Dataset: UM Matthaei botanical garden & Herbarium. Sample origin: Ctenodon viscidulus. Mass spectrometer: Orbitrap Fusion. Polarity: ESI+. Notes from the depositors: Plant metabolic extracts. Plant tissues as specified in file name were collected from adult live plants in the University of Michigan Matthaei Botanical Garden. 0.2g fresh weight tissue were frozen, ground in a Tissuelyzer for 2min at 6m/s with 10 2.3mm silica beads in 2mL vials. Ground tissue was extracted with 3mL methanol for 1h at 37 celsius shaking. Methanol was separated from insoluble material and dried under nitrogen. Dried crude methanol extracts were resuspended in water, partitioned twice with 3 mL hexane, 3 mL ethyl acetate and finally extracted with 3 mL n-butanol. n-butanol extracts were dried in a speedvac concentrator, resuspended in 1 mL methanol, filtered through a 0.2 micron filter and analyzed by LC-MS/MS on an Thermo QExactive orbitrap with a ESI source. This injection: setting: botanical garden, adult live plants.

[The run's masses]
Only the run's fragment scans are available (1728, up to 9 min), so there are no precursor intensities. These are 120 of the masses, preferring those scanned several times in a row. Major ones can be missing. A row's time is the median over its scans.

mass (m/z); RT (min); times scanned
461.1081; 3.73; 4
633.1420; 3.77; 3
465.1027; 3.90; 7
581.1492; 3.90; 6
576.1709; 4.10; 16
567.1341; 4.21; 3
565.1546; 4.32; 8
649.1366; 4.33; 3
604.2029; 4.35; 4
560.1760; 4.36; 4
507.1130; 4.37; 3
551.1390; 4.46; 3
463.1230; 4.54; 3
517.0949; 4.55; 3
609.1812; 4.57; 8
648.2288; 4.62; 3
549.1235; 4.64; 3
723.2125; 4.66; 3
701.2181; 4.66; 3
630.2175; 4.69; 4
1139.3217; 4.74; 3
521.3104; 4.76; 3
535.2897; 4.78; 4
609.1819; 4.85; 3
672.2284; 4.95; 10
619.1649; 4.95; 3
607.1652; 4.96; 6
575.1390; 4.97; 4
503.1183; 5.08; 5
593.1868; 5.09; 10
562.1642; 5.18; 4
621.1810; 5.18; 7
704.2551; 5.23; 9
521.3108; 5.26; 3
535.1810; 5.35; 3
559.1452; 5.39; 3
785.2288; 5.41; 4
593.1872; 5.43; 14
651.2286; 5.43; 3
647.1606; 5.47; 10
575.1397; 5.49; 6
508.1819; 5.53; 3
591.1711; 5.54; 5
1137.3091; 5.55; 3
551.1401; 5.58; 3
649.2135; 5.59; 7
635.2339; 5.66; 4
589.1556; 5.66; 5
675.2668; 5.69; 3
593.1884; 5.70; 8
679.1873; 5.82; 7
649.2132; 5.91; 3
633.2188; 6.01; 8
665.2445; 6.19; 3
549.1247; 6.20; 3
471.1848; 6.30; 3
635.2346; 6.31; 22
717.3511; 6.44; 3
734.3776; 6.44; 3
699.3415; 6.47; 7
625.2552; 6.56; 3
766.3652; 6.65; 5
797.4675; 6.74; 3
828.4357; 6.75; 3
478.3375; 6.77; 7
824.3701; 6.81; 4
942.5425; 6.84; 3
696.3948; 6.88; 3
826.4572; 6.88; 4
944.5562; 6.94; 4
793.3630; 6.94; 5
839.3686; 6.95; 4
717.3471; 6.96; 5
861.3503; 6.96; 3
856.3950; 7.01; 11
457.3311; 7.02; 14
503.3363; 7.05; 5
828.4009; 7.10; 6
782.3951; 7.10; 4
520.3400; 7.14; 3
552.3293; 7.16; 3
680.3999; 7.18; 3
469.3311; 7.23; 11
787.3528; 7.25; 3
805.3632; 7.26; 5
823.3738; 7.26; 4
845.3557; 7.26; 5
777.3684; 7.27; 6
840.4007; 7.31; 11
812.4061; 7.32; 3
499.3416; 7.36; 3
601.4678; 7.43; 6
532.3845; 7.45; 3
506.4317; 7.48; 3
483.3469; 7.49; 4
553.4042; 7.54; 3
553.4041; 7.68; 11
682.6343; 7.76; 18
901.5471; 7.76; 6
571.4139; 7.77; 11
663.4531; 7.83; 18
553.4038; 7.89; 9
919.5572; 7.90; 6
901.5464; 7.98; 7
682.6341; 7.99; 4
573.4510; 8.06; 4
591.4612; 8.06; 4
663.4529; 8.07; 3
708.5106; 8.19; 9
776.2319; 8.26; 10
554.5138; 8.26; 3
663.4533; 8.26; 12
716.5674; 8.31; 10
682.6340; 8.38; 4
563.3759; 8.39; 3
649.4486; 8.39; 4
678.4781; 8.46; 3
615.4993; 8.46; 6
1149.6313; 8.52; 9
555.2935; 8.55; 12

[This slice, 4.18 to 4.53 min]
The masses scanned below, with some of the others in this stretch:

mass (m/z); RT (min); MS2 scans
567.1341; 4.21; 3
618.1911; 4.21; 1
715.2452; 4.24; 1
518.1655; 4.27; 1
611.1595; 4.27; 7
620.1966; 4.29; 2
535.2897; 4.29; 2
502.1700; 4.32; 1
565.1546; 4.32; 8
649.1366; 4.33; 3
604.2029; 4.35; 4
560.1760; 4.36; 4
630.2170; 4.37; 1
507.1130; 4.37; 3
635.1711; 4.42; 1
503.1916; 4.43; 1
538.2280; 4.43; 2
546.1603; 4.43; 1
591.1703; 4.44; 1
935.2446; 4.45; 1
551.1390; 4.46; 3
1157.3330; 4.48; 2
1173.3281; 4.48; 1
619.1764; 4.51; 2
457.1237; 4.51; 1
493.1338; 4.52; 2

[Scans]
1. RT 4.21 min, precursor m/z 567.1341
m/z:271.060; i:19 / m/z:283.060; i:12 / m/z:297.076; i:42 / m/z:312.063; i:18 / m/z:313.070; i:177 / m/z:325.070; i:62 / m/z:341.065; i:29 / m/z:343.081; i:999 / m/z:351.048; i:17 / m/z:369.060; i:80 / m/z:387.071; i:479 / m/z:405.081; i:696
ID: C25H27O15+; most likely C25H26O15 as [M+H]+. No structure assigned.
Peak formulas, by exact mass:
- m/z 297.076 C17H13O5+
- m/z 313.070 C17H13O6+
- m/z 325.070 C18H13O6+
- m/z 343.081 C18H15O7+
- m/z 369.060 C19H13O8+
- m/z 387.071 C19H15O9+
- m/z 405.081 C19H17O10+

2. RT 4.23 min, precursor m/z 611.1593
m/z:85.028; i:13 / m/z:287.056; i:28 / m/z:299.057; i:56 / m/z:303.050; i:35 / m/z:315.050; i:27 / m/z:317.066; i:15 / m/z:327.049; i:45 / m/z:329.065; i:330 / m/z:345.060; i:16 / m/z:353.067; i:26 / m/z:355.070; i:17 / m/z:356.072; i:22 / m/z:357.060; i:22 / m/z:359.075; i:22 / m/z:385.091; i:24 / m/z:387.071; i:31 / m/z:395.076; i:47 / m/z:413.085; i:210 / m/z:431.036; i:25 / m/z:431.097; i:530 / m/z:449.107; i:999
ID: Level 3: C27H30O16 | [M+H]+ | O=c1cc(-c2ccc(O)c(O)c2)oc2c(C3OC(CO)C(O)C(O)C3OC3OC(CO)C(O)C(O)C3O)c(O)cc(O)c12 or isomer. Class: Flavonoids.
Peak formulas, by exact mass:
- m/z 85.028 C4H5O2+
- m/z 287.056 C15H11O6+
- m/z 303.050 C15H11O7+
- m/z 329.065 C17H13O7+
- m/z 353.067 C19H13O7+
- m/z 359.075 C18H15O8+
- m/z 413.085 C21H17O9+
- m/z 431.097 C21H19O10+
- m/z 449.107 C21H21O11+

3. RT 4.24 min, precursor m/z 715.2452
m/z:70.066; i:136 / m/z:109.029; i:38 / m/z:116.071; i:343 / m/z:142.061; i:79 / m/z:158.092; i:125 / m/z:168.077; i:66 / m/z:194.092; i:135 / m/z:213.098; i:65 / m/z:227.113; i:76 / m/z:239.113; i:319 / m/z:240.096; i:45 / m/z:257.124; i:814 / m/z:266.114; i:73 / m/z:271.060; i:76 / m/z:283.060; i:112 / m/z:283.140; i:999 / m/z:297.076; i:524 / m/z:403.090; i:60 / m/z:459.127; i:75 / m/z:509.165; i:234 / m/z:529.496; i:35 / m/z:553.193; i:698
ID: Precursor loses C6H10O5 to 553.193. Small ions: 168.077 C7H10N3O2+, 158.092 C6H12N3O2+, 116.071 C5H10NO2+, 70.066 C4H8N+. No formula scored well. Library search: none.

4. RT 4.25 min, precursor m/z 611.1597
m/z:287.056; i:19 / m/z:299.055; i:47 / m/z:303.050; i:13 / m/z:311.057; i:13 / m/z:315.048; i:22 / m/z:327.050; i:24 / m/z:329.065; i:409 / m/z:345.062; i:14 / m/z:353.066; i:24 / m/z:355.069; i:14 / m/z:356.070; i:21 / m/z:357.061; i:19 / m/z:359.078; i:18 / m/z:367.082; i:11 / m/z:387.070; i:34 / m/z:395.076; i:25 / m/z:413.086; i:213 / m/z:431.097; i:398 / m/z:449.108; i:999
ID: [M+H]+ of C27H30O16; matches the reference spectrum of O=c1cc(-c2ccc(O)c(O)c2)oc2c(C3OC(CO)C(O)C(O)C3OC3OC(CO)C(O)C(O)C3O)c(O)cc(O)c12. Regioisomers cannot be ruled out by MS2. Compound class: Phenylpropanoids and polyketides / Flavonoids.
Peak formulas, by exact mass:
- m/z 287.056 C15H11O6+
- m/z 299.055 C16H11O6+
- m/z 303.050 C15H11O7+
- m/z 311.057 C17H11O6+
- m/z 329.065 C17H13O7+
- m/z 353.066 C19H13O7+
- m/z 367.082 C20H15O7+
- m/z 413.086 C21H17O9+
- m/z 431.097 C21H19O10+
- m/z 449.108 C21H21O11+

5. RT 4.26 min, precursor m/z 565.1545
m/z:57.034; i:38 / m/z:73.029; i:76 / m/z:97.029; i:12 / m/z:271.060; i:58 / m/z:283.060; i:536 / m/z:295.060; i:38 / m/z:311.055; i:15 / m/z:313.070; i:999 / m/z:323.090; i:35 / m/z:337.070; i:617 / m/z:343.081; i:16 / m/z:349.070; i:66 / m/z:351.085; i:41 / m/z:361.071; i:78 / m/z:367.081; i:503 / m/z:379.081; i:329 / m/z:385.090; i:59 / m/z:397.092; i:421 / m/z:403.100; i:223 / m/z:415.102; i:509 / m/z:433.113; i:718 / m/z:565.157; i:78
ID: C26H29O14+; most likely C26H28O14 as [M+H]+. No structure assigned.
Candidates for C26H28O14 [M+H]+, with the chance of each:
- O=c1cc(-c2ccc(O)cc2)oc2c(C3OC(CO)C(O)C(O)C3OC3OCC(O)C(O)C3O)c(O)cc(O)c12: 34%
- Isovitexin 2''-O-arabinoside, O=c1cc(-c2ccc(O)cc2)oc2cc(O)c(C3OC(CO)C(O)C(O)C3OC3OCC(O)C(O)C3O)c(O)c12: 13%
- something else: 53%
Peak formulas, by exact mass:
- m/z 73.029 C3H5O2+
- m/z 271.060 C15H11O5+
- m/z 283.060 C16H11O5+
- m/z 313.070 C17H13O6+
- m/z 337.070 C19H13O6+
- m/z 351.085 C20H15O6+
- m/z 367.081 C20H15O7+
- m/z 385.090 C20H17O8+
- m/z 397.092 C21H17O8+
- m/z 415.102 C21H19O9+
- m/z 433.113 C21H21O10+
- m/z 565.157 precursor

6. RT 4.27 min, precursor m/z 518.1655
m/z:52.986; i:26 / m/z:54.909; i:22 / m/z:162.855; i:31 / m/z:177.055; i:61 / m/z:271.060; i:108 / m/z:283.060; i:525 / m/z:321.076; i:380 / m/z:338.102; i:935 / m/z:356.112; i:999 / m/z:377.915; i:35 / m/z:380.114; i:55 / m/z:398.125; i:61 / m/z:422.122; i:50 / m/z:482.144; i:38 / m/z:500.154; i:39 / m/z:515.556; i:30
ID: Ion formula probably C25H28NO11+.
Peak formulas, by exact mass:
- m/z 177.055 C10H9O3+
- m/z 271.060 C15H11O5+
- m/z 283.060 C16H11O5+
- m/z 321.076 C19H13O5+
- m/z 338.102 C19H16NO5+
- m/z 356.112 C19H18NO6+
- m/z 380.114 C21H18NO6+
- m/z 398.125 C21H20NO7+
- m/z 422.122 C23H20NO7+

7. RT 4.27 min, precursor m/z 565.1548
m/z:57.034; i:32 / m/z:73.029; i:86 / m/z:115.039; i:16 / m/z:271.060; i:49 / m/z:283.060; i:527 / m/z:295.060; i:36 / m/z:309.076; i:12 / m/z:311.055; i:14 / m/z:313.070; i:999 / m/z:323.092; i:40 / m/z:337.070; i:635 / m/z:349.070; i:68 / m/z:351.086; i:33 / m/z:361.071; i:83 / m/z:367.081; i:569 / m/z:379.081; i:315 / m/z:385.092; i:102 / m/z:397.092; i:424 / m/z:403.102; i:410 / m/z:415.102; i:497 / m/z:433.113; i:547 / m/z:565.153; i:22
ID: C26H29O14+; most likely C26H28O14 as [M+H]+. No structure assigned.
Candidates for C26H28O14 [M+H]+, with the chance of each:
- O=c1cc(-c2ccc(O)cc2)oc2c(C3OC(CO)C(O)C(O)C3OC3OCC(O)C(O)C3O)c(O)cc(O)c12: 34%
- Isovitexin 2''-O-arabinoside, O=c1cc(-c2ccc(O)cc2)oc2cc(O)c(C3OC(CO)C(O)C(O)C3OC3OCC(O)C(O)C3O)c(O)c12: 13%
- something else: 53%
Peak formulas, by exact mass:
- m/z 73.029 C3H5O2+
- m/z 271.060 C15H11O5+
- m/z 283.060 C16H11O5+
- m/z 313.070 C17H13O6+
- m/z 337.070 C19H13O6+
- m/z 367.081 C20H15O7+
- m/z 385.092 C20H17O8+
- m/z 397.092 C21H17O8+
- m/z 403.102 C20H19O9+
- m/z 415.102 C21H19O9+
- m/z 433.113 C21H21O10+
- m/z 565.153 precursor

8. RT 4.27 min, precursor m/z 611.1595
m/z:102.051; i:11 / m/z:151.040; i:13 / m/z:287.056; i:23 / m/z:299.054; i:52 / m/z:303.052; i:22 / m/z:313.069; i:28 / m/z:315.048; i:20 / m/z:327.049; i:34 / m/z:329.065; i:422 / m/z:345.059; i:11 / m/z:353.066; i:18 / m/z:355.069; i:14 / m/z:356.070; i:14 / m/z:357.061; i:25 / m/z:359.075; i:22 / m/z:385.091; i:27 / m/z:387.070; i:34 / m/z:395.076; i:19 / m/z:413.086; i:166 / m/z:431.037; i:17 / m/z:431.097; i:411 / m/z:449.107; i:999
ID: Level 3: C27H30O16 | [M+H]+ | O=c1cc(-c2ccc(O)c(O)c2)oc2c(C3OC(CO)C(O)C(O)C3OC3OC(CO)C(O)C(O)C3O)c(O)cc(O)c12 or isomer. Belongs to Phenylpropanoids and polyketides > Flavonoids.
Peak formulas, by exact mass:
- m/z 287.056 C15H11O6+
- m/z 299.054 C16H11O6+
- m/z 303.052 C15H11O7+
- m/z 329.065 C17H13O7+
- m/z 353.066 C19H13O7+
- m/z 413.086 C21H17O9+
- m/z 431.097 C21H19O10+
- m/z 449.107 C21H21O11+

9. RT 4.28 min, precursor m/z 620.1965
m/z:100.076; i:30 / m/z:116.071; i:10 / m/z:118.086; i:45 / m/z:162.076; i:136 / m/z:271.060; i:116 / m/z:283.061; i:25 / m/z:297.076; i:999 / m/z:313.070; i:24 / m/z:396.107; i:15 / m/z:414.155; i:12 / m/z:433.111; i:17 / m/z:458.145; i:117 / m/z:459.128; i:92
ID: C29H34NO14+; most likely C29H33NO14 as [M+H]+. No structure assigned.
Peak formulas, by exact mass:
- m/z 118.086 C5H12NO2+
- m/z 162.076 C6H12NO4+
- m/z 271.060 C15H11O5+
- m/z 297.076 C17H13O5+
- m/z 458.145 C23H24NO9+
- m/z 459.128 C23H23O10+

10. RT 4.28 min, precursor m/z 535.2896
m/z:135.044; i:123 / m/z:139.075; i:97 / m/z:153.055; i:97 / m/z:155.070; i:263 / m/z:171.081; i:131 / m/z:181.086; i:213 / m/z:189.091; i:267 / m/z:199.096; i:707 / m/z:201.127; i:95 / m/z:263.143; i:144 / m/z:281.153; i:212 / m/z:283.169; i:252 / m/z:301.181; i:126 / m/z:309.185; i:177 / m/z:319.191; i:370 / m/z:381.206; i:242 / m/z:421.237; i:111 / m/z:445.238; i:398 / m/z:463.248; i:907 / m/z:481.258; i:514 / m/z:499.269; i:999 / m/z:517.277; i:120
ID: Composition C29H43O9+; not identified further.
Peak formulas, by exact mass:
- m/z 135.044 C8H7O2+
- m/z 139.075 C8H11O2+
- m/z 153.055 C8H9O3+
- m/z 155.070 C8H11O3+
- m/z 171.081 C12H11O+
- m/z 181.086 C10H13O3+
- m/z 189.091 C12H13O2+
- m/z 199.096 C10H15O4+
- m/z 201.127 C14H17O+
- m/z 263.143 C19H19O+
- m/z 281.153 C19H21O2+
- m/z 283.169 C19H23O2+
- m/z 301.181 C19H25O3+
- m/z 309.185 C21H25O2+
- m/z 319.191 C19H27O4+
- m/z 421.237 C27H33O4+
- m/z 445.238 C29H33O4+
- m/z 463.248 C29H35O5+
- m/z 481.258 C29H37O6+ (3 H2O lost)
- m/z 499.269 C29H39O7+ (2 H2O lost)

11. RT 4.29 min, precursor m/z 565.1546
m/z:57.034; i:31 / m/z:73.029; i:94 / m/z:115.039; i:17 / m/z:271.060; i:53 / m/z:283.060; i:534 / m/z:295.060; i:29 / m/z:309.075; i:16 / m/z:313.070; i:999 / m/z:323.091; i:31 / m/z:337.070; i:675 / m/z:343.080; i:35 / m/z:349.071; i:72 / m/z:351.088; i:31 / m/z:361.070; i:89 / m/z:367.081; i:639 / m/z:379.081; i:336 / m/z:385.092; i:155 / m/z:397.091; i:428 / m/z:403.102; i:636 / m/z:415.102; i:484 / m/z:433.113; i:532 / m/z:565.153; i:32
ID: C26H29O14+; most likely C26H28O14 as [M+H]+. No structure assigned.
Candidates for C26H28O14 [M+H]+, with the chance of each:
- O=c1cc(-c2ccc(O)cc2)oc2c(C3OC(CO)C(O)C(O)C3OC3OCC(O)C(O)C3O)c(O)cc(O)c12: 34%
- Isovitexin 2''-O-arabinoside, O=c1cc(-c2ccc(O)cc2)oc2cc(O)c(C3OC(CO)C(O)C(O)C3OC3OCC(O)C(O)C3O)c(O)c12: 13%
- something else: 53%
Peak formulas, by exact mass:
- m/z 73.029 C3H5O2+
- m/z 271.060 C15H11O5+
- m/z 283.060 C16H11O5+
- m/z 313.070 C17H13O6+
- m/z 337.070 C19H13O6+
- m/z 367.081 C20H15O7+
- m/z 385.092 C20H17O8+
- m/z 397.091 C21H17O8+
- m/z 403.102 C20H19O9+
- m/z 415.102 C21H19O9+
- m/z 433.113 C21H21O10+
- m/z 565.153 precursor

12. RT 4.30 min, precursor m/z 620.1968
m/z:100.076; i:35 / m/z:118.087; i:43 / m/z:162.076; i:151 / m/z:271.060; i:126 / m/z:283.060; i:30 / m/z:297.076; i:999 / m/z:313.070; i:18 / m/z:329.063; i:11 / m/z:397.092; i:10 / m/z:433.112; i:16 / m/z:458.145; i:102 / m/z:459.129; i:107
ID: C29H34NO14+; most likely C29H33NO14 as [M+H]+. No structure assigned.
Peak formulas, by exact mass:
- m/z 118.087 C5H12NO2+
- m/z 162.076 C6H12NO4+
- m/z 271.060 C15H11O5+
- m/z 297.076 C17H13O5+
- m/z 458.145 C23H24NO9+
- m/z 459.129 C23H23O10+

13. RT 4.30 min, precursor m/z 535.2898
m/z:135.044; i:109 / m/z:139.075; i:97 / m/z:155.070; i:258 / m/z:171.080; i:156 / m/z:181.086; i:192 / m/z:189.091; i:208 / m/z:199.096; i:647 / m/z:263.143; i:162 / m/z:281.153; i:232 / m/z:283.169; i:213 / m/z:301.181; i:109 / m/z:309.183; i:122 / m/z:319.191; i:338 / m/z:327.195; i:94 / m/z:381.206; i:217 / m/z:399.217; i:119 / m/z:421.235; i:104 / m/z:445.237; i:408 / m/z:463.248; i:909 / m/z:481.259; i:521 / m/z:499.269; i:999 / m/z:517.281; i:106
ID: C29H43O9+; most likely C29H42O9 as [M+H]+. No structure assigned.
Peak formulas, by exact mass:
- m/z 135.044 C8H7O2+
- m/z 139.075 C8H11O2+
- m/z 155.070 C8H11O3+
- m/z 171.080 C12H11O+
- m/z 181.086 C10H13O3+
- m/z 189.091 C12H13O2+
- m/z 199.096 C10H15O4+
- m/z 263.143 C19H19O+
- m/z 281.153 C19H21O2+
- m/z 283.169 C19H23O2+
- m/z 301.181 C19H25O3+
- m/z 319.191 C19H27O4+
- m/z 327.195 C21H27O3+
- m/z 399.217 C24H31O5+
- m/z 445.237 C29H33O4+
- m/z 463.248 C29H35O5+
- m/z 481.259 C29H37O6+ (3 H2O lost)
- m/z 499.269 C29H39O7+ (2 H2O lost)
- m/z 517.281 C29H41O8+ (H2O lost)

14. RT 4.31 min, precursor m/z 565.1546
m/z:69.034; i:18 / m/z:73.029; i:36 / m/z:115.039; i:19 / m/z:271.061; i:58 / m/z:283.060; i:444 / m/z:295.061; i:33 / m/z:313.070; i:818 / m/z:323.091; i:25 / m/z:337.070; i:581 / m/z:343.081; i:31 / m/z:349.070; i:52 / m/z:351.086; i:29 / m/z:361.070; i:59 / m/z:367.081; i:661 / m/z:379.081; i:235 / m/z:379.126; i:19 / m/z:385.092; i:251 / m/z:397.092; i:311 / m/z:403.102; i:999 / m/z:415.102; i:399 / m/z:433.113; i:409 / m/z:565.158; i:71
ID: C26H29O14+; most likely C26H28O14 as [M+H]+. No structure assigned. Likely class: Flavonoids.
Peak formulas, by exact mass:
- m/z 271.061 C15H11O5+
- m/z 283.060 C16H11O5+
- m/z 313.070 C17H13O6+
- m/z 337.070 C19H13O6+
- m/z 367.081 C20H15O7+
- m/z 385.092 C20H17O8+
- m/z 397.092 C21H17O8+
- m/z 403.102 C20H19O9+
- m/z 415.102 C21H19O9+
- m/z 433.113 C21H21O10+
- m/z 565.158 precursor

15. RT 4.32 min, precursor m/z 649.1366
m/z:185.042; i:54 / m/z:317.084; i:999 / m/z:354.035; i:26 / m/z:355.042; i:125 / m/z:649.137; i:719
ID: C27H30NaO17+; most likely C27H30O17 as [M+Na]+. No structure assigned. Likely class: Flavonoids.
Peak formulas, by exact mass:
- m/z 185.042 C6H10NaO5+
- m/z 317.084 C11H18NaO9+
- m/z 355.042 C16H12NaO8+
- m/z 649.137 precursor

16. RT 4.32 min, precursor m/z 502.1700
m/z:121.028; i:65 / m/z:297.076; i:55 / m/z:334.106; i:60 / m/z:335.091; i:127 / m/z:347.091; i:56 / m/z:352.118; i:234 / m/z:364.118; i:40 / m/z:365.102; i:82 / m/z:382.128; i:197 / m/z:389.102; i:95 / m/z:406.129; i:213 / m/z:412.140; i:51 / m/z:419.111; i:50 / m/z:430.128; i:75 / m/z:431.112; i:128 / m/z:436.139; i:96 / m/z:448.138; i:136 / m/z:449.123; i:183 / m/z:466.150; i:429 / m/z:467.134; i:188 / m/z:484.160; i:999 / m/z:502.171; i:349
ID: C25H28NO10+; most likely C25H27NO10 as [M+H]+. No structure assigned.
Peak formulas, by exact mass:
- m/z 121.028 C7H5O2+
- m/z 297.076 C17H13O5+
- m/z 334.106 C20H16NO4+
- m/z 335.091 C20H15O5+
- m/z 352.118 C20H18NO5+
- m/z 365.102 C21H17O6+
- m/z 382.128 C21H20NO6+
- m/z 389.102 C23H17O6+
- m/z 406.129 C23H20NO6+
- m/z 412.140 C22H22NO7+ (C3H6O3 lost)
- m/z 419.111 C24H19O7+
- m/z 430.128 C25H20NO6+
- m/z 431.112 C25H19O7+
- m/z 436.139 C24H22NO7+
- m/z 448.138 C25H22NO7+ (3 H2O lost)
- m/z 449.123 C25H21O8+ (2 H2O + NH3 lost)
- m/z 466.150 C25H24NO8+ (2 H2O lost)
- m/z 467.134 C25H23O9+ (H2O + NH3 lost)
- m/z 484.160 C25H26NO9+ (H2O lost)
- m/z 502.171 precursor

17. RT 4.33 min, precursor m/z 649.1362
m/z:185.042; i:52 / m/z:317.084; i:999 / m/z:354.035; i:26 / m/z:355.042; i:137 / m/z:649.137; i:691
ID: C27H30NaO17+; most likely C27H30O17 as [M+Na]+. No structure assigned. Likely class: Flavonoids.
Peak formulas, by exact mass:
- m/z 185.042 C6H10NaO5+
- m/z 317.084 C11H18NaO9+
- m/z 355.042 C16H12NaO8+
- m/z 649.137 precursor

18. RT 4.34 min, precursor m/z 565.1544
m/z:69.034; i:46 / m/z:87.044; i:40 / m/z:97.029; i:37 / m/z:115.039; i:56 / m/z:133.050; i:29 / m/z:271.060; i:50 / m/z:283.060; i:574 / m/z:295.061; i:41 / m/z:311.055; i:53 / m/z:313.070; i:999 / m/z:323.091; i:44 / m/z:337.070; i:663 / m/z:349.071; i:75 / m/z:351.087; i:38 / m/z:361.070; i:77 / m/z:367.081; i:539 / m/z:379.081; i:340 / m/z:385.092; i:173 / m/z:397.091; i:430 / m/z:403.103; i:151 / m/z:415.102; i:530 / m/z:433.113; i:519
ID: C26H29O14+; most likely C26H28O14 as [M+H]+. No structure assigned.
Candidates for C26H28O14 [M+H]+, with the chance of each:
- O=c1cc(-c2ccc(O)cc2)oc2c(C3OC(CO)C(O)C(O)C3OC3OCC(O)C(O)C3O)c(O)cc(O)c12: 34%
- Isovitexin 2''-O-arabinoside, O=c1cc(-c2ccc(O)cc2)oc2cc(O)c(C3OC(CO)C(O)C(O)C3OC3OCC(O)C(O)C3O)c(O)c12: 13%
- something else: 53%
Peak formulas, by exact mass:
- m/z 69.034 C4H5O+
- m/z 87.044 C4H7O2+
- m/z 115.039 C5H7O3+
- m/z 271.060 C15H11O5+
- m/z 283.060 C16H11O5+
- m/z 295.061 C17H11O5+
- m/z 311.055 C17H11O6+
- m/z 313.070 C17H13O6+
- m/z 323.091 C19H15O5+
- m/z 337.070 C19H13O6+
- m/z 367.081 C20H15O7+
- m/z 385.092 C20H17O8+
- m/z 397.091 C21H17O8+
- m/z 403.103 C20H19O9+
- m/z 415.102 C21H19O9+
- m/z 433.113 C21H21O10+

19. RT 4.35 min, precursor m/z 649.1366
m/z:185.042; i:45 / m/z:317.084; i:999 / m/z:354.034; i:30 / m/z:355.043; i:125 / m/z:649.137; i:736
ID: C27H30NaO17+; most likely C27H30O17 as [M+Na]+. No structure assigned. Likely class: Flavonoids.
Peak formulas, by exact mass:
- m/z 185.042 C6H10NaO5+
- m/z 317.084 C11H18NaO9+
- m/z 355.043 C16H12NaO8+
- m/z 649.137 precursor

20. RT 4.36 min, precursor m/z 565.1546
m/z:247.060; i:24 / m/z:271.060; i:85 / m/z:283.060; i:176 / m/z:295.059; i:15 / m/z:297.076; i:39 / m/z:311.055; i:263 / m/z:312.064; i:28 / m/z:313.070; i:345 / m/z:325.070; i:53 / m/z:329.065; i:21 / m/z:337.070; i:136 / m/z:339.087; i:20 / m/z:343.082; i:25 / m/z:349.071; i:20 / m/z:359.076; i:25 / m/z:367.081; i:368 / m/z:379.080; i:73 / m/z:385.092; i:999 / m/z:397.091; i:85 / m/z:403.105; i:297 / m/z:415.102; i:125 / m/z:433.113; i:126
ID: C26H29O14+; most likely C26H28O14 as [M+H]+. No structure assigned. Likely class: Flavonoids.
Peak formulas, by exact mass:
- m/z 271.060 C15H11O5+
- m/z 283.060 C16H11O5+
- m/z 311.055 C17H11O6+
- m/z 313.070 C17H13O6+
- m/z 325.070 C18H13O6+
- m/z 337.070 C19H13O6+
- m/z 367.081 C20H15O7+
- m/z 385.092 C20H17O8+
- m/z 397.091 C21H17O8+
- m/z 403.105 C20H19O9+
- m/z 415.102 C21H19O9+
- m/z 433.113 C21H21O10+

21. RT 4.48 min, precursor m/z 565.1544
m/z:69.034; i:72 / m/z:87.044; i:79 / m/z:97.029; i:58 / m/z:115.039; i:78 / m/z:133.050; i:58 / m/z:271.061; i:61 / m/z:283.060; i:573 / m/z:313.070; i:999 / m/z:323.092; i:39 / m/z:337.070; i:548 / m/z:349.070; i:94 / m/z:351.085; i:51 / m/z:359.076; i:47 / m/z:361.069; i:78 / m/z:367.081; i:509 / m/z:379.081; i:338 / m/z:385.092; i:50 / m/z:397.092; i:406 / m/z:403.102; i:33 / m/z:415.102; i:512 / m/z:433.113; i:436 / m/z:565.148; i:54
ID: C26H29O14+; most likely C26H28O14 as [M+H]+. No structure assigned.
Candidates for C26H28O14 [M+H]+, with the chance of each:
- O=c1cc(-c2ccc(O)cc2)oc2c(C3OC(CO)C(O)C(O)C3OC3OCC(O)C(O)C3O)c(O)cc(O)c12: 34%
- Isovitexin 2''-O-arabinoside, O=c1cc(-c2ccc(O)cc2)oc2cc(O)c(C3OC(CO)C(O)C(O)C3OC3OCC(O)C(O)C3O)c(O)c12: 13%
- something else: 53%
Peak formulas, by exact mass:
- m/z 69.034 C4H5O+
- m/z 87.044 C4H7O2+
- m/z 97.029 C5H5O2+
- m/z 115.039 C5H7O3+
- m/z 133.050 C5H9O4+
- m/z 271.061 C15H11O5+
- m/z 283.060 C16H11O5+
- m/z 313.070 C17H13O6+
- m/z 337.070 C19H13O6+
- m/z 359.076 C18H15O8+
- m/z 367.081 C20H15O7+
- m/z 385.092 C20H17O8+
- m/z 397.092 C21H17O8+
- m/z 415.102 C21H19O9+
- m/z 433.113 C21H21O10+

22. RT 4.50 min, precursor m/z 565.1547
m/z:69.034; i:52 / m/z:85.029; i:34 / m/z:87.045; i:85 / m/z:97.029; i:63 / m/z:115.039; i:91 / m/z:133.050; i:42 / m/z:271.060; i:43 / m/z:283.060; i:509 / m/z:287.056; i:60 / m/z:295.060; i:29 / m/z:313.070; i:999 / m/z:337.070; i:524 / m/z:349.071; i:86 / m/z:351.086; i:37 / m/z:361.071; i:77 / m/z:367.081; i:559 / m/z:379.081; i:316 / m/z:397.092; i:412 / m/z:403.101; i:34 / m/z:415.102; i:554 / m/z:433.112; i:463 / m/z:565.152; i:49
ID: C26H29O14+; most likely C26H28O14 as [M+H]+. No structure assigned.
Candidates for C26H28O14 [M+H]+, with the chance of each:
- O=c1cc(-c2ccc(O)cc2)oc2c(C3OC(CO)C(O)C(O)C3OC3OCC(O)C(O)C3O)c(O)cc(O)c12: 34%
- Isovitexin 2''-O-arabinoside, O=c1cc(-c2ccc(O)cc2)oc2cc(O)c(C3OC(CO)C(O)C(O)C3OC3OCC(O)C(O)C3O)c(O)c12: 13%
- something else: 53%
Peak formulas, by exact mass:
- m/z 69.034 C4H5O+
- m/z 87.045 C4H7O2+
- m/z 97.029 C5H5O2+
- m/z 115.039 C5H7O3+
- m/z 133.050 C5H9O4+
- m/z 271.060 C15H11O5+
- m/z 283.060 C16H11O5+
- m/z 287.056 C15H11O6+
- m/z 313.070 C17H13O6+
- m/z 337.070 C19H13O6+
- m/z 367.081 C20H15O7+
- m/z 397.092 C21H17O8+
- m/z 415.102 C21H19O9+
- m/z 433.112 C21H21O10+
- m/z 565.152 precursor

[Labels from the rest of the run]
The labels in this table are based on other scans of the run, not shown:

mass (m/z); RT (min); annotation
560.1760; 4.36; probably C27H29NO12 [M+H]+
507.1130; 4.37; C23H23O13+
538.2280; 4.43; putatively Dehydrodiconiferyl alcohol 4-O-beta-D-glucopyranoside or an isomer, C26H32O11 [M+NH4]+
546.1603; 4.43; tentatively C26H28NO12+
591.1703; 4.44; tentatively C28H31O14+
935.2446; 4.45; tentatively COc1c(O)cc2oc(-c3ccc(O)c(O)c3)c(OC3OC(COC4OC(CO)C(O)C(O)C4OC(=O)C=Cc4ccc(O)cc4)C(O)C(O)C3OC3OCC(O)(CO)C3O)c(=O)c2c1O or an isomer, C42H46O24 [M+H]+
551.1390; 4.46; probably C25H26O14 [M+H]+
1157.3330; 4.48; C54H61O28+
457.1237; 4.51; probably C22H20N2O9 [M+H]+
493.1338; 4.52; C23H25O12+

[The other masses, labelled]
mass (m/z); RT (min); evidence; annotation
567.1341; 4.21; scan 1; probably C25H26O15 [M+H]+
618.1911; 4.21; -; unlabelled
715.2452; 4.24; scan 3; unlabelled
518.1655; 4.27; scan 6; tentatively C25H28NO11+
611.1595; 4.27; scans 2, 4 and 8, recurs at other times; putatively O=c1cc(-c2ccc(O)c(O)c2)oc2c(C3OC(CO)C(O)C(O)C3OC3OC(CO)C(O)C(O)C3O)c(O)cc(O)c12 or an isomer, C27H30O16 [M+H]+ (perhaps background, or a peak's tail)
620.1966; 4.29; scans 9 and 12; probably C29H33NO14 [M+H]+
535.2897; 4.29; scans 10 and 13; probably C29H42O9 [M+H]+
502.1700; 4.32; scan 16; probably C25H27NO10 [M+H]+
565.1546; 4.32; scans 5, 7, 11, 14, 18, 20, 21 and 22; probably C26H28O14 [M+H]+
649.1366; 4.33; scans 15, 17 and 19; probably C27H30O17 [M+Na]+
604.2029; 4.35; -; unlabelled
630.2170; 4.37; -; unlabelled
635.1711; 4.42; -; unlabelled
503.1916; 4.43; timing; probably [M+H-H2O]+ of the molecule that gives 538.2280 (C26H32O11)
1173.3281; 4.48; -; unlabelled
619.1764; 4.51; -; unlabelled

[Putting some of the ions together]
- At 4.43 min, 2 masses probably come from one molecule, putatively Dehydrodiconiferyl alcohol 4-O-beta-D-glucopyranoside or an isomer (C26H32O11): 538.2280 [M+NH4]+ and 503.1916 [M+H-H2O]+.